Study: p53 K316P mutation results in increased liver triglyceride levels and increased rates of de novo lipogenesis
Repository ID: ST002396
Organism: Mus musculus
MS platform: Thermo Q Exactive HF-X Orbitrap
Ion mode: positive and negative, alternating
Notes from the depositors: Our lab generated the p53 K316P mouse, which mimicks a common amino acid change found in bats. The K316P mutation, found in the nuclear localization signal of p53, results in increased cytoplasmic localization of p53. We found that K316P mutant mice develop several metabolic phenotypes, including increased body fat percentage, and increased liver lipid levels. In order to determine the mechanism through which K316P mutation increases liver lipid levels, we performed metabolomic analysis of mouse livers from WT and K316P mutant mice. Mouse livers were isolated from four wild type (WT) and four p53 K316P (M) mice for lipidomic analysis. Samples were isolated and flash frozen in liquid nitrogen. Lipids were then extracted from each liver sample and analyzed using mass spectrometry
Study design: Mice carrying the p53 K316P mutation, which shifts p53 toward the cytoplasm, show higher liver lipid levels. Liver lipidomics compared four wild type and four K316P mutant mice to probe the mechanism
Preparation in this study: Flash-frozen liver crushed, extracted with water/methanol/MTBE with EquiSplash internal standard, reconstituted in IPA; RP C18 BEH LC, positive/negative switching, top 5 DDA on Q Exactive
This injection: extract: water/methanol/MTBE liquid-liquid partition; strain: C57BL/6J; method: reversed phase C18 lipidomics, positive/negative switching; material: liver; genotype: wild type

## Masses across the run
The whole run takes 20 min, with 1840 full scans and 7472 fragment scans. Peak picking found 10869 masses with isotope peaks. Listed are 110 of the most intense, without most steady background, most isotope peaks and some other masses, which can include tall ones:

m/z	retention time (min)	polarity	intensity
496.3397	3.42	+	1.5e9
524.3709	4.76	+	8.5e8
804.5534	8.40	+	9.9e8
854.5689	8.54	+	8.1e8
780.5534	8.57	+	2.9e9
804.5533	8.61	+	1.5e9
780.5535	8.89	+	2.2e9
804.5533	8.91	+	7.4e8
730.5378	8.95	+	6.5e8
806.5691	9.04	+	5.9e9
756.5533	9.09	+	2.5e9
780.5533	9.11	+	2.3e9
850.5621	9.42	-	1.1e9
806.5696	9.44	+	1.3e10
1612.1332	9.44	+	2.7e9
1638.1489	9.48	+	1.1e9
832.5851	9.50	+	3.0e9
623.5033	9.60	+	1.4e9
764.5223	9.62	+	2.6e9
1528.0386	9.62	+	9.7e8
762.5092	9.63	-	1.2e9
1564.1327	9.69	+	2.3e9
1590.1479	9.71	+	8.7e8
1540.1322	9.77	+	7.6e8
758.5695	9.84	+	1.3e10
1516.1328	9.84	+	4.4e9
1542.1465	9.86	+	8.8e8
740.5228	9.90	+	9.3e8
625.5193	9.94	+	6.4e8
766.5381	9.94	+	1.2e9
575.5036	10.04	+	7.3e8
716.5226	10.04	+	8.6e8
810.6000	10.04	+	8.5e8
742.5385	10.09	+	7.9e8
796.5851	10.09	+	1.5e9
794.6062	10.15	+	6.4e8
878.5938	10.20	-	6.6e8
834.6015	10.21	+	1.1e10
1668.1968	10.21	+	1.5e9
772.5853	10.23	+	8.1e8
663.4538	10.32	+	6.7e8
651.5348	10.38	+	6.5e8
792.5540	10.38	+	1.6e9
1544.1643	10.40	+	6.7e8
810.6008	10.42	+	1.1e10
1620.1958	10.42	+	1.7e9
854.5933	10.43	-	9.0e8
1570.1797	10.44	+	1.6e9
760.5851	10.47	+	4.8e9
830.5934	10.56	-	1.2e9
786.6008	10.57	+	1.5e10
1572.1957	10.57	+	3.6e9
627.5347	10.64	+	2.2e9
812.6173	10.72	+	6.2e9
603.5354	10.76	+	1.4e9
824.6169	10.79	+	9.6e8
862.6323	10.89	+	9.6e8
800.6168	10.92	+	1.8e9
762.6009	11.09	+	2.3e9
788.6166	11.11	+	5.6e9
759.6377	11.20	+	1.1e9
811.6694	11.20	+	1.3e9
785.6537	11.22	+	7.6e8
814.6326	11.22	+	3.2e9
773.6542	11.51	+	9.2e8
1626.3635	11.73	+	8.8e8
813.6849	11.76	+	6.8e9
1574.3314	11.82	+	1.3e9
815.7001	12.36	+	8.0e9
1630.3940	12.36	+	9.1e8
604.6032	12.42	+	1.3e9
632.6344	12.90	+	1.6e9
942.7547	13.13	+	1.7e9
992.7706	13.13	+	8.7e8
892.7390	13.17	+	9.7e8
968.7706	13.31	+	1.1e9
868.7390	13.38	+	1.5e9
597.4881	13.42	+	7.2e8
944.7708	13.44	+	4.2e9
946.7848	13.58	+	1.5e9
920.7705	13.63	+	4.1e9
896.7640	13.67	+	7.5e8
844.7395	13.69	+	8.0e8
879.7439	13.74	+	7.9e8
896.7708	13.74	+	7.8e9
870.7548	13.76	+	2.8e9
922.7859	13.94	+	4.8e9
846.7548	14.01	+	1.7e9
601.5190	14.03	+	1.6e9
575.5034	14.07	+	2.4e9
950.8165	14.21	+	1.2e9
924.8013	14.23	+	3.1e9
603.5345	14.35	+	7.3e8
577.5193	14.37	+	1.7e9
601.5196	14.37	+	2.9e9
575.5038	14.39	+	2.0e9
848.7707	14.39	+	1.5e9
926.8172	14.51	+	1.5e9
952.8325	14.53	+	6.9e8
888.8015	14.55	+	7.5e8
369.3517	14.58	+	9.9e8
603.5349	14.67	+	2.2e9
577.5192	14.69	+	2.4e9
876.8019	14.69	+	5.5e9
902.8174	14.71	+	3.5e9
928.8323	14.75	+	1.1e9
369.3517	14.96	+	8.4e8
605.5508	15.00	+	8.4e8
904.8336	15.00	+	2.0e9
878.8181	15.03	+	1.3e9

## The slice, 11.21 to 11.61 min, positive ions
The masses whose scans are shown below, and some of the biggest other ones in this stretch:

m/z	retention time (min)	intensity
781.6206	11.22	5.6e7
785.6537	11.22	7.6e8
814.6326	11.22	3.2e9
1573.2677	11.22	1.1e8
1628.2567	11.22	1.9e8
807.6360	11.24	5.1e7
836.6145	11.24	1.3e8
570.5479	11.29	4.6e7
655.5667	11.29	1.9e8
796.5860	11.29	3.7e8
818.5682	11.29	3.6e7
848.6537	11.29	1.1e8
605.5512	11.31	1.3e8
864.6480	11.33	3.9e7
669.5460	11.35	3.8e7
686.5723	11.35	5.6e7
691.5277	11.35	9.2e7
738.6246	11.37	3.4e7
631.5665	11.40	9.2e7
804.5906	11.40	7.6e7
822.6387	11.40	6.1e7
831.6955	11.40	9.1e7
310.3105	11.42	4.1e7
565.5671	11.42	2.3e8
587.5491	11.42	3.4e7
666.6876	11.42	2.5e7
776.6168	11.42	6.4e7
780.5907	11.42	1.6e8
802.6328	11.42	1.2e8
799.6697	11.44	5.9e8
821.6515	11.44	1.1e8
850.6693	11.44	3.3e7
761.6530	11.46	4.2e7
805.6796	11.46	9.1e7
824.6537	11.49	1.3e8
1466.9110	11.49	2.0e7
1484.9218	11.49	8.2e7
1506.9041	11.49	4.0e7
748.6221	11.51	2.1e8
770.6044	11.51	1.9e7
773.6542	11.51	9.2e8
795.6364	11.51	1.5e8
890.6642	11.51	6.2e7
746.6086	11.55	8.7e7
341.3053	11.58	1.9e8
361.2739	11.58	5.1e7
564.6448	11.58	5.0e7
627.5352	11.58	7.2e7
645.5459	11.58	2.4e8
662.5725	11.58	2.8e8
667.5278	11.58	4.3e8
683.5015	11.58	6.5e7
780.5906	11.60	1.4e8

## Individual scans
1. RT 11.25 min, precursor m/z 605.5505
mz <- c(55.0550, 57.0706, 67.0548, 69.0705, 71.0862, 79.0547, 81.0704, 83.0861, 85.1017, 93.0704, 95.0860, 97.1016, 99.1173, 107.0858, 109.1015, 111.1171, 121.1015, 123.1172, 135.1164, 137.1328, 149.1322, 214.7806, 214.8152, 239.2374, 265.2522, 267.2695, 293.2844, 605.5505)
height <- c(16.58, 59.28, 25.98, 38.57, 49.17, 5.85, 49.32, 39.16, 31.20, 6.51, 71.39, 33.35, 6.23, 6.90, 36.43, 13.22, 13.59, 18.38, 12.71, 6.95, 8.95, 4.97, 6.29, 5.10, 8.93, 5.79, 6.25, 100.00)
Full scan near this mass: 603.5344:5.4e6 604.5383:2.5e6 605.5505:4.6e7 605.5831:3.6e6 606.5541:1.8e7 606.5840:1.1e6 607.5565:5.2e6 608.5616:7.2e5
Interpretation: Ion formula C39H73O4+; adduct and structure open. Confidence 1.00.
Peak assignments:
55.0550 = C4H7+
57.0706 = C4H9+
67.0548 = C5H7+
69.0705 = C5H9+
71.0862 = C5H11+
79.0547 = C6H7+
81.0704 = C6H9+
83.0861 = C6H11+
85.1017 = C6H13+
93.0704 = C7H9+
95.0860 = C7H11+
97.1016 = C7H13+
99.1173 = C7H15+
107.0858 = C8H11+
109.1015 = C8H13+
111.1171 = C8H15+
121.1015 = C9H13+
123.1172 = C9H15+
135.1164 = C10H15+
137.1328 = C10H17+
149.1322 = C11H17+
239.2374 = C16H31O+
267.2695 = C18H35O+
293.2844 = C20H37O+
605.5505 = precursor

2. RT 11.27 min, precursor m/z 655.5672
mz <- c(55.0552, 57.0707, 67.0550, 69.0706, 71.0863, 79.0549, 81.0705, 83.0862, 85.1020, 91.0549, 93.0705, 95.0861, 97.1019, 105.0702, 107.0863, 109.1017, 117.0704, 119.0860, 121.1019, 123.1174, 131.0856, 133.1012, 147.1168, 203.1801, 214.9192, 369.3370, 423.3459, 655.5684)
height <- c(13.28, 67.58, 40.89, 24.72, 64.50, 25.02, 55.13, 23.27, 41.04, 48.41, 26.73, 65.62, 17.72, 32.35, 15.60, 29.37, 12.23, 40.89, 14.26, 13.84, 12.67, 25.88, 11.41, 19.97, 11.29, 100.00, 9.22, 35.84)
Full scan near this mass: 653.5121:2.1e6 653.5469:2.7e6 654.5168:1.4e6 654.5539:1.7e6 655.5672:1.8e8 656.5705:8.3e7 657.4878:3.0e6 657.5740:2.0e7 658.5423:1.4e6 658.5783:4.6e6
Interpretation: Tentative composition C43H75O4+.
Peak assignments:
55.0552 = C4H7+
57.0707 = C4H9+
67.0550 = C5H7+
69.0706 = C5H9+
71.0863 = C5H11+
79.0549 = C6H7+
81.0705 = C6H9+
83.0862 = C6H11+
85.1020 = C6H13+
91.0549 = C7H7+
93.0705 = C7H9+
95.0861 = C7H11+
97.1019 = C7H13+
105.0702 = C8H9+
107.0863 = C8H11+
109.1017 = C8H13+
117.0704 = C9H9+
119.0860 = C9H11+
121.1019 = C9H13+
123.1174 = C9H15+
131.0856 = C10H11+
133.1012 = C10H13+
147.1168 = C11H15+
203.1801 = C15H23+
369.3370 = C23H45O3+
655.5684 = precursor

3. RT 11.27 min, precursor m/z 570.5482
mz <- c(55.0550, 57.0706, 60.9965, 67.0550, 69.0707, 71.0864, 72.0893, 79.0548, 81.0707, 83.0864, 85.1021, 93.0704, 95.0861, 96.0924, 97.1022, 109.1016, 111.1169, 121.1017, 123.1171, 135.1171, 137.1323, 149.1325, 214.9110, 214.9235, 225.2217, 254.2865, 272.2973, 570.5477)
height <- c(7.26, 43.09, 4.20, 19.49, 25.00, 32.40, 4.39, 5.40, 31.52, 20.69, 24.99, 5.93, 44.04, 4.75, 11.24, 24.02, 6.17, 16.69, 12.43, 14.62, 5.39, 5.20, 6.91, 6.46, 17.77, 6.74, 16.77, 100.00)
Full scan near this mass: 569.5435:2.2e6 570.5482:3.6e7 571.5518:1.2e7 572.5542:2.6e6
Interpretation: By mass alone: 149.1325 C11H17+, 135.1171 C10H15+, 123.1171 C9H15+, 121.1017 C9H13+, 111.1169 C8H15+, 109.1016 C8H13+, 95.0861 C7H11+, 93.0704 C7H9+, 85.1021 C6H13+, 83.0864 C6H11+, 81.0707 C6H9+, 79.0548 C6H7+, 71.0864 C5H11+, 69.0707 C5H9+, 67.0550 C5H7+, 57.0706 C4H9+, 55.0550 C4H7+.

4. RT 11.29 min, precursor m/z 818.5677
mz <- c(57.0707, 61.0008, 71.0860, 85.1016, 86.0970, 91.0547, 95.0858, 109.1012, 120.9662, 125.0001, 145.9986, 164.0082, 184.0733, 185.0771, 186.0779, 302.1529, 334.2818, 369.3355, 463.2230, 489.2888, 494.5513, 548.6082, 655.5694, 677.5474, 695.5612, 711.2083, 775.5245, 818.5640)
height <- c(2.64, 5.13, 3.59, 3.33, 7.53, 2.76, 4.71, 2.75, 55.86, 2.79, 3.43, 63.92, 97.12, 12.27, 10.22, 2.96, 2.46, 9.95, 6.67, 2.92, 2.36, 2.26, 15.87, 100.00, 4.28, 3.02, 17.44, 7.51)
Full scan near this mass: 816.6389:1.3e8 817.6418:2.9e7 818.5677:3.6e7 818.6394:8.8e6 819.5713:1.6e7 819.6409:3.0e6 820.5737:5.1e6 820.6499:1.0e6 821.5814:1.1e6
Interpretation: Ion formula C45H82NNaO8P+; adduct and structure open.

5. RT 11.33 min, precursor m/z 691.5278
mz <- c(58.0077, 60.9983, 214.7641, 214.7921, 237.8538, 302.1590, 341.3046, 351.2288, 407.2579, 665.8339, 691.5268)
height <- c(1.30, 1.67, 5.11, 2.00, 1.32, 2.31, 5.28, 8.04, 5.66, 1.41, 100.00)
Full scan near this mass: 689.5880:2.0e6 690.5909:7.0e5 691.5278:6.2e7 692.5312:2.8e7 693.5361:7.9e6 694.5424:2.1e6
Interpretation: Ion formula C43H72NaO5+; adduct and structure open. This ion alone may not settle the call.

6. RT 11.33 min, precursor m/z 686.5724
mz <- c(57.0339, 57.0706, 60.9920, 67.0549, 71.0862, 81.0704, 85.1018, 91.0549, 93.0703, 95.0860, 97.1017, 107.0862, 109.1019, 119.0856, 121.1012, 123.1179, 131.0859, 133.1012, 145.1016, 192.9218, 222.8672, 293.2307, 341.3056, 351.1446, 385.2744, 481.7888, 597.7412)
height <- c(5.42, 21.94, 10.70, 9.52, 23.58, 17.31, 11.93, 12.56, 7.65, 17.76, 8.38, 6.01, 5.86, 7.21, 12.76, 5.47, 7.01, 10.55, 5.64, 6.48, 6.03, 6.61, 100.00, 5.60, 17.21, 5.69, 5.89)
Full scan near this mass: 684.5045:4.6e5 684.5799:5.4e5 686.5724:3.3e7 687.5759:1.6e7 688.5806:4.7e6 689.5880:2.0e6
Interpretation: Elutes with scan 5, and the two masses fit one molecule, C43H72O5, as [M+Na]+ there and [M+NH4]+ here. So this ion is probably C43H76NO5+.
Peak assignments:
57.0339 = C3H5O+
57.0706 = C4H9+
60.9920 = CHO3+
67.0549 = C5H7+
71.0862 = C5H11+
81.0704 = C6H9+
85.1018 = C6H13+
91.0549 = C7H7+
93.0703 = C7H9+
95.0860 = C7H11+
97.1017 = C7H13+
107.0862 = C8H11+
109.1019 = C8H13+
119.0856 = C9H11+
121.1012 = C9H13+
123.1179 = C9H15+
131.0859 = C10H11+
133.1012 = C10H13+
145.1016 = C11H13+
341.3056 = C21H41O3+
385.2744 = C25H37O3+

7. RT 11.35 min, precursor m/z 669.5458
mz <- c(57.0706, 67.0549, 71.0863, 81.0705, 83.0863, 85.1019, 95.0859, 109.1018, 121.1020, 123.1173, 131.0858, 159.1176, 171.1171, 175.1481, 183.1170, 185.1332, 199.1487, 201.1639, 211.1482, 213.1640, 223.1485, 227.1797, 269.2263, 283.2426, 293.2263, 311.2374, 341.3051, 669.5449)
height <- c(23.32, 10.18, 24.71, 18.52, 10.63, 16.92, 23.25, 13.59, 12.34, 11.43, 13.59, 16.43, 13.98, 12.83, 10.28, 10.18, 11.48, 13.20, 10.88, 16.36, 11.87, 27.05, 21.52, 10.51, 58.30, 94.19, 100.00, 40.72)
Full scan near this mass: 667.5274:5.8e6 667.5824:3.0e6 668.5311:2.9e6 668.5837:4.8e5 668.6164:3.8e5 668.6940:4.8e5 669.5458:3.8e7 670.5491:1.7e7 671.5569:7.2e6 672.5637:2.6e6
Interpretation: Appears at about the same time as scan 5, and the two masses fit one molecule, C43H72O5, as [M+Na]+ there and [M+H]+ here. That would make the ion C43H73O5+.
Peak assignments:
57.0706 = C4H9+
67.0549 = C5H7+
71.0863 = C5H11+
81.0705 = C6H9+
83.0863 = C6H11+
85.1019 = C6H13+
95.0859 = C7H11+
109.1018 = C8H13+
121.1020 = C9H13+
123.1173 = C9H15+
131.0858 = C10H11+
159.1176 = C12H15+
171.1171 = C13H15+
175.1481 = C13H19+
183.1170 = C14H15+
185.1332 = C14H17+
199.1487 = C15H19+
201.1639 = C15H21+
211.1482 = C16H19+
213.1640 = C16H21+
223.1485 = C17H19+
227.1797 = C17H23+
283.2426 = C21H31+
311.2374 = C22H31O+
341.3051 = C21H41O3+
669.5449 = precursor

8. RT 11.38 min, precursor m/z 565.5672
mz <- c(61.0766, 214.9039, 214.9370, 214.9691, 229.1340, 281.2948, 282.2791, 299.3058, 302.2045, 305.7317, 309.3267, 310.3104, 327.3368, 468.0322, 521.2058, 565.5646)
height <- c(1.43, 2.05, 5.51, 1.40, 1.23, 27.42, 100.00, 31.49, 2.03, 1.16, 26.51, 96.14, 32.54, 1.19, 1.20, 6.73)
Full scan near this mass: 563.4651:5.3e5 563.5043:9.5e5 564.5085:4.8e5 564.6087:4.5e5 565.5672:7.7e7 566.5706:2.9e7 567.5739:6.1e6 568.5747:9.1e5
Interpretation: Likely N-[2-(hexadecanoylamino)ethyl]octadecanamide, CCCCCCCCCCCCCCCCCC(=O)NCCNC(=O)CCCCCCCCCCCCCCC or a close isomer (C36H72N2O2, [M+H]+). Confidence 0.73.
Peak assignments:
282.2791 = C18H36NO+
299.3058 = C18H39N2O+
309.3267 = C20H41N2+
310.3104 = C20H40NO+
565.5646 = precursor

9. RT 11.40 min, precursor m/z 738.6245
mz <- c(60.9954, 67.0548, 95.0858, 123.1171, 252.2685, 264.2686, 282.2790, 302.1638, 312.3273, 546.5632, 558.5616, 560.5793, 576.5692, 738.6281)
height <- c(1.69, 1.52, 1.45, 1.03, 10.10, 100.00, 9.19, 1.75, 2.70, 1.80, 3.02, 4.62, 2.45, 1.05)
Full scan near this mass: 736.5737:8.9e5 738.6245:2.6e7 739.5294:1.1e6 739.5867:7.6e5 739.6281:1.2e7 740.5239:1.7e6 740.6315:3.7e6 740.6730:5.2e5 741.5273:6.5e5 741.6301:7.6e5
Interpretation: Likely the lipid HexCer 38:1;O2 (C44H85NO8, [M+H-H2O]+). Confidence 0.82.
Peak assignments:
264.2686 = C18H34N+
560.5793 = C38H74NO+
738.6281 = precursor

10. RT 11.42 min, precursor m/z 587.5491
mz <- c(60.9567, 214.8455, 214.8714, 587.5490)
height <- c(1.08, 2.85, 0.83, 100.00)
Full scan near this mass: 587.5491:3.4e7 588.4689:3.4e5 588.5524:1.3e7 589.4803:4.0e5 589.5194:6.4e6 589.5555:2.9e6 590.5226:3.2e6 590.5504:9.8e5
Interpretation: Comes out with scan 8, and together they fit one molecule, C36H72N2O2, as [M+H]+ there and [M+Na]+ here. The ion is then C36H72N2NaO2+.

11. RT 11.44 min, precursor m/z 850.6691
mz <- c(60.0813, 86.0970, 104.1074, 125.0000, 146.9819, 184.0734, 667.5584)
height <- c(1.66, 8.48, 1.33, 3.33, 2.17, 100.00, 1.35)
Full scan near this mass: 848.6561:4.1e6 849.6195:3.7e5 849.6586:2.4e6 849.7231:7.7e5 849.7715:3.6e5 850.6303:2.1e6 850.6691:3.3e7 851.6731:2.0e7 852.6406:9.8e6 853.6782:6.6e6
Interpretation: Likely the lipid PC O-42:5 (C50H92NO7P, [M+H]+). Confidence 0.90.
Peak assignments:
86.0970 = C5H12N+
184.0734 = C5H15NO4P+

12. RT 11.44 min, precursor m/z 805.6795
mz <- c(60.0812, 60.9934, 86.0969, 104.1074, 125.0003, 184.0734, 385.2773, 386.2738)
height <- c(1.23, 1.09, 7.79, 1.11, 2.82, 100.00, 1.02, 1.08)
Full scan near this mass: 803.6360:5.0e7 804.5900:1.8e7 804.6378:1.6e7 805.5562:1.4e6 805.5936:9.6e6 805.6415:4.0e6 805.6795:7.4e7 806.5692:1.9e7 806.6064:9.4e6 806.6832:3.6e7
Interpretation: Tentative composition C45H94N2O7P+. Confidence 0.74.
Peak assignments:
86.0969 = C5H12N+
184.0734 = C5H15NO4P+

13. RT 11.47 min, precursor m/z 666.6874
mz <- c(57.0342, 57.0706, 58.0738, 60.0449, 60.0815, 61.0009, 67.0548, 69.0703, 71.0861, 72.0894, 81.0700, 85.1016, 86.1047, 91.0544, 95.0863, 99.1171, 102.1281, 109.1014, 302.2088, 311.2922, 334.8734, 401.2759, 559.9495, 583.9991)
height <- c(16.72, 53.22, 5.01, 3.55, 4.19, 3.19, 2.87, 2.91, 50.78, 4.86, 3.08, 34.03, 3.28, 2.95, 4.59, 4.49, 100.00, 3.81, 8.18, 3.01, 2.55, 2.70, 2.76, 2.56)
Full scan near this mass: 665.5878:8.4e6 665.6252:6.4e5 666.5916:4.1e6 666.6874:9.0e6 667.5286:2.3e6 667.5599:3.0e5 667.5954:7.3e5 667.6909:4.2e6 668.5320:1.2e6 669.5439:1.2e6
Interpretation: By mass alone: 102.1281 C6H16N+, 85.1016 C6H13+, 71.0861 C5H11+, 57.0706 C4H9+, 57.0342 C3H5O+. Tentative formulas, best first: C42H88N3O2+ 0.37.

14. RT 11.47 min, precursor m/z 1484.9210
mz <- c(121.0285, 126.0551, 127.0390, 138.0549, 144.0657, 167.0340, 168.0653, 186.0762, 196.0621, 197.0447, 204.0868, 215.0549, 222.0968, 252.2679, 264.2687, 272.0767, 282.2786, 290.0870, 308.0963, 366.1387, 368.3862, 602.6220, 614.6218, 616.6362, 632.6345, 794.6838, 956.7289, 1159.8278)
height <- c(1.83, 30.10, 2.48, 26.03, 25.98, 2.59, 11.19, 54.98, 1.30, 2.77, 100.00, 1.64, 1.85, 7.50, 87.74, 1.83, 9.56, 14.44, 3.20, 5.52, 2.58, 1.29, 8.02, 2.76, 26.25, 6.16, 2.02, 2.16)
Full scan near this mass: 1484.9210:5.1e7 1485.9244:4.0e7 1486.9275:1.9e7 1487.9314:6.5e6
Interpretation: [M+H]+ of C73H133N3O27; a weak lead is CCCCCCCCCCCCCC=CC(O)C(COC1OC(CO)C(OC2OC(CO)C(OC3OC(CO)C(O)C(O)C3NC(C)=O)C(OC3(C(=O)O)CC(O)C(NC(=O)CO)C(C(O)C(O)CO)O3)C2O)C(O)C1O)NC(=O)CCCCCCCCCCCCCCCCCCCCCCC or something close to it. Confidence 0.56.
Peak assignments:
126.0551 = C6H8NO2+
138.0549 = C7H8NO2+
144.0657 = C6H10NO3+
168.0653 = C8H10NO3+
186.0762 = C8H12NO4+
204.0868 = C8H14NO5+
264.2687 = C18H34N+
290.0870 = C11H16NO8+

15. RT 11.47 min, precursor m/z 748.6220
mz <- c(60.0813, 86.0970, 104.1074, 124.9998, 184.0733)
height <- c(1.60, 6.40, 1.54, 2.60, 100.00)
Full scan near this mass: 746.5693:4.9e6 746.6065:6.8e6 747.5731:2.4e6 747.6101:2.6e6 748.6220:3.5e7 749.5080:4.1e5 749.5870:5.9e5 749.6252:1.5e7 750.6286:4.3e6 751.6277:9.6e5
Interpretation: ether phosphatidylcholine; PC O-34:0; C42H86NO7P; [M+H]+.
Peak assignments:
86.0970 = C5H12N+
184.0733 = C5H15NO4P+

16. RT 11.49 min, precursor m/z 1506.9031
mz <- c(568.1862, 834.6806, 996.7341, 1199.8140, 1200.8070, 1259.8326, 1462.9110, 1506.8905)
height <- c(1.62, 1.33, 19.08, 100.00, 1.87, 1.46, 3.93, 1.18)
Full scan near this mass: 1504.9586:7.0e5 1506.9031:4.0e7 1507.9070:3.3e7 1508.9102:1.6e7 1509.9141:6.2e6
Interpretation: Comes out with scan 14, and together they fit one molecule, C73H133N3O27, as [M+H]+ there and [M+Na]+ here. [M+Na]+ of C73H133N3O27; a weak lead is CCCCCCCCCCCCCC=CC(O)C(COC1OC(CO)C(OC2OC(CO)C(OC3OC(CO)C(O)C(O)C3NC(C)=O)C(OC3(C(=O)O)CC(O)C(NC(=O)CO)C(C(O)C(O)CO)O3)C2O)C(O)C1O)NC(=O)CCCCCCCCCCCCCCCCCCCCCCC or something close to it. Confidence 0.51.
Structure candidates for C73H133N3O27 [M+Na]+, most likely first:
CCCCCCCCCCCCCC=CC(O)C(COC1OC(CO)C(OC2OC(CO)C(OC3OC(CO)C(O)C(O)C3NC(C)=O)C(OC3(C(=O)O)CC(O)C(NC(=O)CO)C(C(O)C(O)CO)O3)C2O)C(O)C1O)NC(=O)CCCCCCCCCCCCCCCCCCCCCCC (0.21)
something else (0.79)

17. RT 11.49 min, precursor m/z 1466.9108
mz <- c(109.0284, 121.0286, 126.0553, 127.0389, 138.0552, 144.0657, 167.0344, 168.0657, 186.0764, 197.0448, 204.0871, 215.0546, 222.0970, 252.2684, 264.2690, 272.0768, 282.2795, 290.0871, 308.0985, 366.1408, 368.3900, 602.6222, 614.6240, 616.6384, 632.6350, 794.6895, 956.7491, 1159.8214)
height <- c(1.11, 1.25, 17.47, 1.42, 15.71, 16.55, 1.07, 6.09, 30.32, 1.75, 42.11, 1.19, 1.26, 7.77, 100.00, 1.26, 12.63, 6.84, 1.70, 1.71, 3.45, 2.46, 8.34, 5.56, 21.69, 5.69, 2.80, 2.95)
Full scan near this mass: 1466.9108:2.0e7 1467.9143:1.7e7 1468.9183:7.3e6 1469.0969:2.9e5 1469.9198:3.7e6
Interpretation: Appears at about the same time as scan 14, and the two masses fit one molecule, C73H133N3O27, as [M+H]+ there and [M+H-H2O]+ here. That would make the ion C73H132N3O26+.
Peak assignments:
126.0553 = C6H8NO2+
138.0552 = C7H8NO2+
144.0657 = C6H10NO3+
168.0657 = C8H10NO3+
186.0764 = C8H12NO4+
204.0871 = C8H14NO5+
264.2690 = C18H34N+
282.2795 = C18H36NO+
290.0871 = C11H16NO8+

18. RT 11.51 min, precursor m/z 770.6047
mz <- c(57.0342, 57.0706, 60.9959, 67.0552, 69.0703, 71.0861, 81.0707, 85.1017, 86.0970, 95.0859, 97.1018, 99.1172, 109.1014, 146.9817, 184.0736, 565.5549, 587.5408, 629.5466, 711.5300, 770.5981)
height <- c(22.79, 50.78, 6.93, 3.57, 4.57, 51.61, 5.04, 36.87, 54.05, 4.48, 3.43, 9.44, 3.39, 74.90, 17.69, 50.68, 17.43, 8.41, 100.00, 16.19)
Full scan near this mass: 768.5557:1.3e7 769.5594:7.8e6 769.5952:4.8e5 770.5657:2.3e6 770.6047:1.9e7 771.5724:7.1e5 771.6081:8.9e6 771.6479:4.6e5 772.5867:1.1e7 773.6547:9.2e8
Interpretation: Appears at about the same time as scan 15, and the two masses fit one molecule, C42H86NO7P, as [M+H]+ there and [M+Na]+ here. So this ion is probably C42H86NNaO7P+.
Peak assignments:
57.0342 = C3H5O+
57.0706 = C4H9+
69.0703 = C5H9+
71.0861 = C5H11+
81.0707 = C6H9+
85.1017 = C6H13+
86.0970 = C5H12N+
95.0859 = C7H11+
99.1172 = C7H15+
146.9817 = C2H5NaO4P+
711.5300 = C39H77NaO7P+ loss of C3H9N
770.5981 = precursor

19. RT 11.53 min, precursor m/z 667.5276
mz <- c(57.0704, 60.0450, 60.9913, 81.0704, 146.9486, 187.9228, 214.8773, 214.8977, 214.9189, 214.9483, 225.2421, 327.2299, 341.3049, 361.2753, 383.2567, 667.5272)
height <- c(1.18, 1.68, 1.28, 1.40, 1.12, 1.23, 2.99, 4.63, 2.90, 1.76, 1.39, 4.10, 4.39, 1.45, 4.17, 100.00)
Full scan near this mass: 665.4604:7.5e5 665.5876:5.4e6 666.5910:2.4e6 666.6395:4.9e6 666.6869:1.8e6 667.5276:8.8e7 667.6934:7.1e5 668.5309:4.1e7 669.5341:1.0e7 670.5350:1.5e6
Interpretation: Ion formula C41H72NaO5+; adduct and structure open. This ion alone may not settle the call.

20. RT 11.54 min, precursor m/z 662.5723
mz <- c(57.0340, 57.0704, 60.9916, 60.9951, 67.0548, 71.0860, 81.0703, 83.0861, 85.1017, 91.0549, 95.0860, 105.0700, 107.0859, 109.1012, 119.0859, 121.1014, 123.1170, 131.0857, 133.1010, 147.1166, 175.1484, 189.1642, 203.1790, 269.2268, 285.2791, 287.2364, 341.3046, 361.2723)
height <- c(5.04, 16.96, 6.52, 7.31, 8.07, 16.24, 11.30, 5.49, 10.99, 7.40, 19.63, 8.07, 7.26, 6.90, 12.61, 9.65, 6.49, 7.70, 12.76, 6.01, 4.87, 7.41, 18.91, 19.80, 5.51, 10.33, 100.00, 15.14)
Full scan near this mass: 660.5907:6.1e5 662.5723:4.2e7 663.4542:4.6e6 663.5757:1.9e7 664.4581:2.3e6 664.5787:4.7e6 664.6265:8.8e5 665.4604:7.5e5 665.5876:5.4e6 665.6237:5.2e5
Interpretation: Elutes with scan 19, and together they fit one molecule, C41H72O5, as [M+Na]+ there and [M+NH4]+ here. That would make the ion C41H76NO5+.

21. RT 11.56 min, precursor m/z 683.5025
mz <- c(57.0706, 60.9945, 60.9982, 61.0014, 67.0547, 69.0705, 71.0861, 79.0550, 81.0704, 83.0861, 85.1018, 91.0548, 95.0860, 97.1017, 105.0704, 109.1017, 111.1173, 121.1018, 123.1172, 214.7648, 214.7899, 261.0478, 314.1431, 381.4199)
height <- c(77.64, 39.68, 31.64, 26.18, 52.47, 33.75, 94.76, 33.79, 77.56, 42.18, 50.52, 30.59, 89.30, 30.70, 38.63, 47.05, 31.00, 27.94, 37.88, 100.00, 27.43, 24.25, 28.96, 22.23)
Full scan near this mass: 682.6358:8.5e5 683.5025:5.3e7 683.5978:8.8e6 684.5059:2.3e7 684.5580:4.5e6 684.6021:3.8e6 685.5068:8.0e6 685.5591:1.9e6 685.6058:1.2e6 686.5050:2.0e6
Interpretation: Elutes with scan 19, and the two masses fit one molecule, C41H72O5, as [M+Na]+ there and [M+K]+ here. That would make the ion C41H72KO5+.
Peak assignments:
57.0706 = C4H9+
67.0547 = C5H7+
69.0705 = C5H9+
71.0861 = C5H11+
79.0550 = C6H7+
81.0704 = C6H9+
83.0861 = C6H11+
85.1018 = C6H13+
91.0548 = C7H7+
95.0860 = C7H11+
97.1017 = C7H13+
105.0704 = C8H9+
109.1017 = C8H13+
111.1173 = C8H15+
121.1018 = C9H13+
123.1172 = C9H15+
314.1431 = C21H23K+•

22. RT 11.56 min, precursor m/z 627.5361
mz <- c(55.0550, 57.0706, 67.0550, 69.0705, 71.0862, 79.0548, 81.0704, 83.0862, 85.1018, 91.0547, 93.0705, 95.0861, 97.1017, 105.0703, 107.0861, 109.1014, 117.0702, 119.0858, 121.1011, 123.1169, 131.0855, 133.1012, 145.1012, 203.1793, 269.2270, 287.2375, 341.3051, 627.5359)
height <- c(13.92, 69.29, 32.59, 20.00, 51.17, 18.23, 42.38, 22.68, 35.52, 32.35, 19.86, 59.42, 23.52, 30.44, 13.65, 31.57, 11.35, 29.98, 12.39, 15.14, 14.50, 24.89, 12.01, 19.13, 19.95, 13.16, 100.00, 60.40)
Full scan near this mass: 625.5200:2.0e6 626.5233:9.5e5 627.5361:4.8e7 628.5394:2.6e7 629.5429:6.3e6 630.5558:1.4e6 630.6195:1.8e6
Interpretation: Tentative composition C41H71O4+. Confidence 0.51.
Peak assignments:
55.0550 = C4H7+
57.0706 = C4H9+
67.0550 = C5H7+
69.0705 = C5H9+
71.0862 = C5H11+
79.0548 = C6H7+
81.0704 = C6H9+
83.0862 = C6H11+
85.1018 = C6H13+
91.0547 = C7H7+
93.0705 = C7H9+
95.0861 = C7H11+
97.1017 = C7H13+
105.0703 = C8H9+
107.0861 = C8H11+
109.1014 = C8H13+
117.0702 = C9H9+
119.0858 = C9H11+
121.1011 = C9H13+
123.1169 = C9H15+
131.0855 = C10H11+
133.1012 = C10H13+
145.1012 = C11H13+
203.1793 = C15H23+
269.2270 = C20H29+
287.2375 = C20H31O+
341.3051 = C21H41O3+
627.5359 = precursor

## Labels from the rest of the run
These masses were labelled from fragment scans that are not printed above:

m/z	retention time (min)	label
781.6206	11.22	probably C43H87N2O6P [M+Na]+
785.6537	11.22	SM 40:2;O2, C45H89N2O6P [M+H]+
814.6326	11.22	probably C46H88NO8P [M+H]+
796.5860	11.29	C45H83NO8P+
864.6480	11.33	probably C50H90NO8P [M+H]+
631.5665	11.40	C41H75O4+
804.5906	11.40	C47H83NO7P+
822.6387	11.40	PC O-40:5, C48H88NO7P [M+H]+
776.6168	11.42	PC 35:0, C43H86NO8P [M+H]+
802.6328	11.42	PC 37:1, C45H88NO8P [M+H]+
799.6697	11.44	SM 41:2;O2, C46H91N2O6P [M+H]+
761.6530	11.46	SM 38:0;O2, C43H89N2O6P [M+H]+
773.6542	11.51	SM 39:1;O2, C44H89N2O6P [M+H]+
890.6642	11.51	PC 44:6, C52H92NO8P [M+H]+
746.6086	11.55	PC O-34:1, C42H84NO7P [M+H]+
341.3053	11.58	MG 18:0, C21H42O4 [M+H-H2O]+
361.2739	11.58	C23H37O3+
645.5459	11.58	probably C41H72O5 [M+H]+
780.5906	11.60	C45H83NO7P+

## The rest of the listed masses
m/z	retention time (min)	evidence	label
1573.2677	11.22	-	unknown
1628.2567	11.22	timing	probably [2M+H]+ of the molecule that gives 814.6326 (C46H88NO8P)
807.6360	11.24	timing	probably [M+Na]+ of the molecule that gives 785.6537 (SM 40:2;O2)
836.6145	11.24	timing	probably [M+Na]+ of the molecule that gives 814.6326 (C46H88NO8P)
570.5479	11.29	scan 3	unknown
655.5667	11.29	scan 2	tentatively C43H75O4+
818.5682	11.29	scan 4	probably C45H82NNaO8P+
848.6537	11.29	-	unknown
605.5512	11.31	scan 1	C39H73O4+
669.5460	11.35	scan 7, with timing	probably [M+H]+ of the molecule that gives 691.5277 (C43H72O5)
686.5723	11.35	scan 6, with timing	probably [M+NH4]+ of the molecule that gives 691.5277 (C43H72O5)
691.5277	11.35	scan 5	probably C43H72NaO5+, which with 669.5460 and 686.5723 fits [M+Na]+ of C43H72O5
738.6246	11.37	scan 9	likely HexCer 38:1;O2, C44H85NO8 [M+H-H2O]+
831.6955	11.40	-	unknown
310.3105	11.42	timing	probably an in-source fragment of the molecule that gives 565.5671 (likely N-[2-(hexadecanoylamino)ethyl]octadecanamide or an isomer), usually a lab contaminant
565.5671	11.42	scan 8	likely N-[2-(hexadecanoylamino)ethyl]octadecanamide or an isomer, C36H72N2O2 [M+H]+, usually a lab contaminant
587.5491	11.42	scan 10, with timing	probably [M+Na]+ of the molecule that gives 565.5671 (likely N-[2-(hexadecanoylamino)ethyl]octadecanamide or an isomer), usually a lab contaminant
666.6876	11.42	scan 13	unknown
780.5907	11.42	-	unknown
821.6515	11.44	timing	probably [M+Na]+ of the molecule that gives 799.6697 (SM 41:2;O2)
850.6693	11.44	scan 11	likely PC O-42:5, C50H92NO7P [M+H]+
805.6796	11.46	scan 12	tentatively C45H94N2O7P+
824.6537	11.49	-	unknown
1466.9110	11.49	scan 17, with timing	probably [M+H-H2O]+ of the molecule that gives 1484.9218 (C73H133N3O27)
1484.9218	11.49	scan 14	tentatively CCCCCCCCCCCCCC=CC(O)C(COC1OC(CO)C(OC2OC(CO)C(OC3OC(CO)C(O)C(O)C3NC(C)=O)C(OC3(C(=O)O)CC(O)C(NC(=O)CO)C(C(O)C(O)CO)O3)C2O)C(O)C1O)NC(=O)CCCCCCCCCCCCCCCCCCCCCCC or an isomer, C73H133N3O27 [M+H]+
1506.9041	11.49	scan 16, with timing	probably [M+Na]+ of the molecule that gives 1484.9218 (C73H133N3O27)
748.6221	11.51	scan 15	PC O-34:0, C42H86NO7P [M+H]+
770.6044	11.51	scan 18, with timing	probably [M+Na]+ of the molecule that gives 748.6221 (PC O-34:0)
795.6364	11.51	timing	probably [M+Na]+ of the molecule that gives 773.6542 (SM 39:1;O2)
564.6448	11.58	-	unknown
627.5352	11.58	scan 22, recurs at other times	tentatively C41H71O4+ (perhaps background, or a peak's tail)
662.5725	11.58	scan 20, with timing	probably [M+NH4]+ of the molecule that gives 645.5459 (C41H72O5)
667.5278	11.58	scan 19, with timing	probably [M+Na]+ of the molecule that gives 645.5459 (C41H72O5)
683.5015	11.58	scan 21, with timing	probably [M+K]+ of the molecule that gives 645.5459 (C41H72O5)

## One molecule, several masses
- At 11.22 min, 2 masses probably come from one molecule, SM 40:2;O2 (C45H89N2O6P): 785.6537 [M+H]+ and 807.6360 [M+Na]+.
- At 11.22 min, 3 masses probably come from one molecule, C46H88NO8P: 814.6326 [M+H]+, 836.6145 [M+Na]+ and 1628.2567 [2M+H]+.
- At 11.35 min, 3 masses probably come from one molecule, C43H72O5: 691.5277 [M+Na]+, 669.5460 [M+H]+ and 686.5723 [M+NH4]+.
- At 11.42 min, 3 masses probably come from one molecule, likely N-[2-(hexadecanoylamino)ethyl]octadecanamide or an isomer (C36H72N2O2), usually a lab contaminant: 565.5671 [M+H]+, 587.5491 [M+Na]+ and 310.3105 fragment.
- At 11.44 min, 2 masses probably come from one molecule, SM 41:2;O2 (C46H91N2O6P): 799.6697 [M+H]+ and 821.6515 [M+Na]+.
- At 11.49 min, 3 masses probably come from one molecule, tentatively CCCCCCCCCCCCCC=CC(O)C(COC1OC(CO)C(OC2OC(CO)C(OC3OC(CO)C(O)C(O)C3NC(C)=O)C(OC3(C(=O)O)CC(O)C(NC(=O)CO)C(C(O)C(O)CO)O3)C2O)C(O)C1O)NC(=O)CCCCCCCCCCCCCCCCCCCCCCC or an isomer (C73H133N3O27): 1484.9218 [M+H]+, 1506.9041 [M+Na]+ and 1466.9110 [M+H-H2O]+.
- At 11.51 min, 2 masses probably come from one molecule, PC O-34:0 (C42H86NO7P): 748.6221 [M+H]+ and 770.6044 [M+Na]+.
- At 11.51 min, 2 masses probably come from one molecule, SM 39:1;O2 (C44H89N2O6P): 773.6542 [M+H]+ and 795.6364 [M+Na]+.
- At 11.58 min, 4 masses probably come from one molecule, C41H72O5: 645.5459 [M+H]+, 667.5278 [M+Na]+, 662.5725 [M+NH4]+ and 683.5015 [M+K]+.